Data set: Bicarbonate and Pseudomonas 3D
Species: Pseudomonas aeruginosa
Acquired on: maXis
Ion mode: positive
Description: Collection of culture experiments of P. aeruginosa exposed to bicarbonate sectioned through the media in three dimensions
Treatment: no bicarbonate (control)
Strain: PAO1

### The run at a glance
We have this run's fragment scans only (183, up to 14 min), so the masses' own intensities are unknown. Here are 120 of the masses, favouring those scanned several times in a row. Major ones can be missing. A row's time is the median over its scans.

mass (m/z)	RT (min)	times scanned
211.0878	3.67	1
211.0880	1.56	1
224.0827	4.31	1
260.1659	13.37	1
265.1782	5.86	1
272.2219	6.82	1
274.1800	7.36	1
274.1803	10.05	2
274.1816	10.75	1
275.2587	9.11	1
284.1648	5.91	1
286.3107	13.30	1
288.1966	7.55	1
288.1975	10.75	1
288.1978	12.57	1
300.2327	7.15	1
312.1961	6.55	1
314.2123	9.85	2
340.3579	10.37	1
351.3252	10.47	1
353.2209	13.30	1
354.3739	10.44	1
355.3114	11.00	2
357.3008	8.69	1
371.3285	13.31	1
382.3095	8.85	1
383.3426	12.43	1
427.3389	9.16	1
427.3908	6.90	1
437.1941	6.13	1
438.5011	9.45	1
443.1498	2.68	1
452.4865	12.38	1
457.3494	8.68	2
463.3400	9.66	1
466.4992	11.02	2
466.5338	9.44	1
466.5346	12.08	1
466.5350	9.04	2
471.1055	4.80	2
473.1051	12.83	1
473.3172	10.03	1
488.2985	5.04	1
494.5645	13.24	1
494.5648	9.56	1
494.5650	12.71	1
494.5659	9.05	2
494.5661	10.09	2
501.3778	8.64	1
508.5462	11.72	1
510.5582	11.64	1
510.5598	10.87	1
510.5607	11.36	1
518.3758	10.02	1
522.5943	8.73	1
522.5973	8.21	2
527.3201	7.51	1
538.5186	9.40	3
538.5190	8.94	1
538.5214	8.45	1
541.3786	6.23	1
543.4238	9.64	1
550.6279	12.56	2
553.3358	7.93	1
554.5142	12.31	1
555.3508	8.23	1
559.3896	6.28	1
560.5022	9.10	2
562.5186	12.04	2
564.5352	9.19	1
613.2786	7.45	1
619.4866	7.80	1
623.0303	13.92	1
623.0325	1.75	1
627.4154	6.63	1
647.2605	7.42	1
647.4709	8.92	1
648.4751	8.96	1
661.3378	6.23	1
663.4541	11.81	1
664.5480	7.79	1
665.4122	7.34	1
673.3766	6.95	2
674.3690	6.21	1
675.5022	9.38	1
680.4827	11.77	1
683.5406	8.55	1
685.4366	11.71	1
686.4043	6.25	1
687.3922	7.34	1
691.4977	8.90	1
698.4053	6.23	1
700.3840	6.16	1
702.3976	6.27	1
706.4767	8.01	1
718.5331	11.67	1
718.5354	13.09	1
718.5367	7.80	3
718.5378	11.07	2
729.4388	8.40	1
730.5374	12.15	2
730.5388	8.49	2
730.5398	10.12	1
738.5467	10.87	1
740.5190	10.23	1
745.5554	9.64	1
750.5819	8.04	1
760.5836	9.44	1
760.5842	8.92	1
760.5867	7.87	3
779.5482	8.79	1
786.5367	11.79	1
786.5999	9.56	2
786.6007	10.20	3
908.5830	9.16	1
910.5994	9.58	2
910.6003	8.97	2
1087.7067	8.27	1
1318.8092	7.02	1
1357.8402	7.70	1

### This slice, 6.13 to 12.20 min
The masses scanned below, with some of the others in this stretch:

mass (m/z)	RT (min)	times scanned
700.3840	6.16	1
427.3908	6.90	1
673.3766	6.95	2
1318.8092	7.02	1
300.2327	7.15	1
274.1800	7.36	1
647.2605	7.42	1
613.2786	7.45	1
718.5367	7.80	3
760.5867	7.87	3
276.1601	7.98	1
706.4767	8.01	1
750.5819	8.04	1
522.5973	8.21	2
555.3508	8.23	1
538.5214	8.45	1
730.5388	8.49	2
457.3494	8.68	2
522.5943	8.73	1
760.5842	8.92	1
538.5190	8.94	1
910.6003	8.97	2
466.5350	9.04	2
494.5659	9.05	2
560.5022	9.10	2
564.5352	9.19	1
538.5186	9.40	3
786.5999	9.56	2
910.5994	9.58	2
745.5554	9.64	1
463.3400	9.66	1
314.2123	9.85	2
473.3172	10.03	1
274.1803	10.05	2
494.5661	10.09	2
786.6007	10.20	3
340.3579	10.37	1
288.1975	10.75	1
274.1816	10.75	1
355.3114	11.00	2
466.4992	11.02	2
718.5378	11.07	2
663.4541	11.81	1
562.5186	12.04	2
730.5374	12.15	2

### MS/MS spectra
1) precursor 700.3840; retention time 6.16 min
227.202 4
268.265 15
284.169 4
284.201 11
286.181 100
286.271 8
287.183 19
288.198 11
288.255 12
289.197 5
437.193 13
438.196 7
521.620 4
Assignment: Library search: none. No confident formula.

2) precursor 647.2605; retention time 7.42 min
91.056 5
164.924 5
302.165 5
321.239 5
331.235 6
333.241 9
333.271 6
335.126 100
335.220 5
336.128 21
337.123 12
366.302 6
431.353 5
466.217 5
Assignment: Tentative composition C38H40NaO8+. Estimated probability 0.52.

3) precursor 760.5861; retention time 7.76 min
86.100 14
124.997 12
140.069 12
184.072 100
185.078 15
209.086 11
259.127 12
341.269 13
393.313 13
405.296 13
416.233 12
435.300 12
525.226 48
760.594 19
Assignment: phosphatidylcholine; PC 34:1; C42H82NO8P; [M+H]+.
Peak assignments: 341.269 C20H37O4+; 184.072 C5H15NO4P+

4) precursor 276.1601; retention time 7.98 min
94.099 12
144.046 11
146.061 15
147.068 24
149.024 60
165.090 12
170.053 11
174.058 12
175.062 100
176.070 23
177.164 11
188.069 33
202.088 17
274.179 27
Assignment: Ion C16H22NO3+, likely [M+H]+ of C16H21NO3; structure open. Estimated probability 0.94.
Ranked candidates for C16H21NO3 [M+H]+: 3-hydroxy-2-(7-hydroxyheptyl)-1H-quinolin-4-one, OCCCCCCCc1nc2ccccc2c(O)c1O (in silico): 8%; CCCC(O)CCCc1nc2ccccc2c(O)c1O (in silico): 5%; other: 87%
Peak assignments: 188.069 C11H10NO2+ (loss of C5H12O); 177.164 C13H21+ (loss of C3HNO3); 176.070 C10H10NO2+ (loss of C6H12O); 175.062 C10H9NO2+•; 165.090 C10H13O2+ (loss of C6H9NO); 149.024 C8H5O3+ (loss of C8H17N); 147.068 C9H9NO+•; 146.061 C9H8NO+ (loss of C7H14O2)

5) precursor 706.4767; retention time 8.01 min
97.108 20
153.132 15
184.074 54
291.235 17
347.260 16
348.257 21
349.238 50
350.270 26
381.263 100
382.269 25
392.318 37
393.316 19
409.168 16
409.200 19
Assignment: [M+H]+ of PC O-32:7, C40H68NO7P (rule-based lipid annotation).
Peak assignments: 409.200 C21H32NO5P+•; 393.316 C28H41O+; 350.270 C21H36NO3+; 349.238 C21H33O4+; 184.074 C5H15NO4P+

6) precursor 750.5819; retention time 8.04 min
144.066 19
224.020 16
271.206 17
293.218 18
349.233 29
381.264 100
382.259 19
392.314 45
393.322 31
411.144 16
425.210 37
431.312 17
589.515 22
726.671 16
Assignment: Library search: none. No confident formula. By mass alone: 144.066 C6H10NO3+.

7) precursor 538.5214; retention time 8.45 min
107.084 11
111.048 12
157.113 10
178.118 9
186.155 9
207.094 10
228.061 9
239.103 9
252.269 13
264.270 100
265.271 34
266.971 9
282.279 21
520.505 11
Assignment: Fragments are those of a ceramide. Mass fits Cer 18:1;O2/16:0, C34H67NO3, as [M+H]+.
Peak assignments: 520.505 C34H66NO2+ (loss of H2O); 282.279 C18H36NO+; 264.270 C18H34N+; 252.269 C17H34N+

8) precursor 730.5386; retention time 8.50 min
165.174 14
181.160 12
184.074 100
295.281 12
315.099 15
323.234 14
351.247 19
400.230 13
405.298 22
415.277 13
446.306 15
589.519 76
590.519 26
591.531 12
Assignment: Ion formula C40H77NO8P+; adduct and structure open. Estimated probability 0.98. Class: Glycerophospholipids.
Peak assignments: 591.531 C38H71O4+ (loss of C2H6NO4P); 589.519 C38H69O4+ (loss of C2H8NO4P); 446.306 C23H45NO5P+; 405.298 C25H41O4+; 323.234 C16H36O4P+

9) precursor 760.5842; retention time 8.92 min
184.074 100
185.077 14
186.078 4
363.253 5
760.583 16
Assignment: Fragments are those of a phosphatidylcholine. Mass fits PC 34:1, C42H82NO8P, as [M+H]+.
Peak assignments: 760.583 precursor; 363.253 C22H35O4+

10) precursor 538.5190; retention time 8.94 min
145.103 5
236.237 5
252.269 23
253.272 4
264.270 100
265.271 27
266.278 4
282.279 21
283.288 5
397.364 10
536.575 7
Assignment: [M+H]+ of Cer 18:1;O2/16:0, C34H67NO3 (rule-based lipid annotation).
Peak assignments: 397.364 C25H49O3+ (loss of C9H19N); 282.279 C18H36NO+; 264.270 C18H34N+; 252.269 C17H34N+; 236.237 C16H30N+

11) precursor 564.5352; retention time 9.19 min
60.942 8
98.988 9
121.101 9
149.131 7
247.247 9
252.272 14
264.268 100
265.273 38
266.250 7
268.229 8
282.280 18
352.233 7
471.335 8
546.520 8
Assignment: The fragments point to ceramide: Cer 18:1;O2/18:1, C36H69NO3, [M+H]+.
Peak assignments: 546.520 C36H68NO2+ (loss of H2O); 282.280 C18H36NO+; 264.268 C18H34N+; 121.101 C9H13+

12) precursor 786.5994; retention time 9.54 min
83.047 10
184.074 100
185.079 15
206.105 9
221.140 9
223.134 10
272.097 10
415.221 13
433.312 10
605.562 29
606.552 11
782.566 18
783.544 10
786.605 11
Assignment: Fragments are those of a phosphatidylcholine. Mass fits PC 36:2, C44H84NO8P, as [M+H]+.
Peak assignments: 786.605 precursor; 223.134 C13H19O3+

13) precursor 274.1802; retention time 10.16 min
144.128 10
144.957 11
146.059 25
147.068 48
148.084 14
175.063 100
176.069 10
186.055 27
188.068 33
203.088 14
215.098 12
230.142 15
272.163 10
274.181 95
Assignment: Ion C17H24NO2+, likely [M+H]+ of C17H23NO2; structure open. Estimated probability 0.94.
Peak assignments: 274.181 precursor; 175.063 C10H9NO2+•; 147.068 C9H9NO+•; 146.059 C9H8NO+ (loss of C8H16O)

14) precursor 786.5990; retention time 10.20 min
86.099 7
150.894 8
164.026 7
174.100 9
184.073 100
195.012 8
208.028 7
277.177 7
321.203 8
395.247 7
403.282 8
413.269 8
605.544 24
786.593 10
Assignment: Level 3: PC 36:2 | C44H84NO8P | [M+H]+. Only the total of carbons and double bonds is known.
Peak assignments: 786.593 precursor; 403.282 C25H39O4+; 321.203 C19H29O4+; 184.073 C5H15NO4P+

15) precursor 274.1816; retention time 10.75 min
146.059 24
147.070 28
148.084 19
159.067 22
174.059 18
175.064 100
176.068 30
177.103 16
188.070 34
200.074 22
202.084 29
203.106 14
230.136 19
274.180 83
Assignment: Tentative composition C17H24NO2+. Some main peaks are unassigned, so the spectrum may be mixed.

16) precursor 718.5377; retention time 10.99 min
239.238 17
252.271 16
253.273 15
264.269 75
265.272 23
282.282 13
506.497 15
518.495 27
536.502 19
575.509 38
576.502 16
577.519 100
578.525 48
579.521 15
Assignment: Fragments are those of a phosphatidylethanolamine. Mass fits PE 34:1, C39H76NO8P, as [M+H]+.
Peak assignments: 577.519 C37H69O4+ (loss of C2H8NO4P); 536.502 C34H66NO3+ (loss of C5H11O5P); 518.495 C34H64NO2+; 264.269 C18H34N+; 239.238 C16H31O+

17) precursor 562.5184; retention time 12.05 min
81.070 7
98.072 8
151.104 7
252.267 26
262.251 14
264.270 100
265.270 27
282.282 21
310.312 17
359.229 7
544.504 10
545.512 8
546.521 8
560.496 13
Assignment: Fragments are those of a ceramide. Mass fits Cer 18:1;O2/18:2, C36H67NO3, as [M+H]+.
Peak assignments: 544.504 C36H66NO2+ (loss of H2O); 310.312 C20H40NO+; 264.270 C18H34N+; 262.251 C18H32N+; 252.267 C17H34N+; 81.070 C6H9+

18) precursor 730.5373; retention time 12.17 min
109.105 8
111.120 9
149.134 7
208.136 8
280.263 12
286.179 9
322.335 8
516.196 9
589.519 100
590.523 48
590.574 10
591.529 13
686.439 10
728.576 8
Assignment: [M+H]+ of PE 35:2, C40H76NO8P (rule-based lipid annotation).
Peak assignments: 589.519 C38H69O4+ (loss of C2H8NO4P); 280.263 C18H34NO+

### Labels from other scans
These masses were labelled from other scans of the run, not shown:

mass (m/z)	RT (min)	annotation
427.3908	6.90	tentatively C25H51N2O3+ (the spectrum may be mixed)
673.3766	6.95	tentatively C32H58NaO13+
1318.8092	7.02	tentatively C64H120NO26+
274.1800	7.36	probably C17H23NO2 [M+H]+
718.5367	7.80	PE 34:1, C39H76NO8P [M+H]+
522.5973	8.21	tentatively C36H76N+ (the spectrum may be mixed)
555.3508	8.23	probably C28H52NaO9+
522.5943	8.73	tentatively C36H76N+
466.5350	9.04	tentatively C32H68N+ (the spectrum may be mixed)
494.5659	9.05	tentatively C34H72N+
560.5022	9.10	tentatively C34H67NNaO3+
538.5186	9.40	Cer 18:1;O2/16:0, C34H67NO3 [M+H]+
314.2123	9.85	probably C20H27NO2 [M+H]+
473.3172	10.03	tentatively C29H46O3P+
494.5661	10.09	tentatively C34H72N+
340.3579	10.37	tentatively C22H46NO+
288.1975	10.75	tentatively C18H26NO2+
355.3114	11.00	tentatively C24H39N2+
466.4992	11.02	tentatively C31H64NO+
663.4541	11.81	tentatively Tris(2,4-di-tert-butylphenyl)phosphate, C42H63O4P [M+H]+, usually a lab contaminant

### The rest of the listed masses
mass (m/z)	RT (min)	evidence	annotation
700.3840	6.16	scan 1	unassigned
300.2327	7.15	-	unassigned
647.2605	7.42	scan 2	tentatively C38H40NaO8+
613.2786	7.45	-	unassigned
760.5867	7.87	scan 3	PC 34:1, C42H82NO8P [M+H]+
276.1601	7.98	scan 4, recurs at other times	probably C16H21NO3 [M+H]+ (perhaps background, or a peak's tail)
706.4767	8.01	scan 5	PC O-32:7, C40H68NO7P [M+H]+
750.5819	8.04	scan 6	unassigned
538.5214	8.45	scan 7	Cer 18:1;O2/16:0, C34H67NO3 [M+H]+
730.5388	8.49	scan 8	C40H77NO8P+
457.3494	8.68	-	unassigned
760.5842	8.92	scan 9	PC 34:1, C42H82NO8P [M+H]+
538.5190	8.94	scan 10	Cer 18:1;O2/16:0, C34H67NO3 [M+H]+
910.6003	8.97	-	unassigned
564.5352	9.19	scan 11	Cer 18:1;O2/18:1, C36H69NO3 [M+H]+
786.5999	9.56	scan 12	PC 36:2, C44H84NO8P [M+H]+
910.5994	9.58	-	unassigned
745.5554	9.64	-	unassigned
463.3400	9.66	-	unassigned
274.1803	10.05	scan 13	probably C17H23NO2 [M+H]+
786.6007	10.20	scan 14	PC 36:2, C44H84NO8P [M+H]+
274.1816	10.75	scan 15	tentatively C17H24NO2+ (the spectrum may be mixed)
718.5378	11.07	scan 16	PE 34:1, C39H76NO8P [M+H]+
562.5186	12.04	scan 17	Cer 18:1;O2/18:2, C36H67NO3 [M+H]+
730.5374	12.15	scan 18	PE 35:2, C40H76NO8P [M+H]+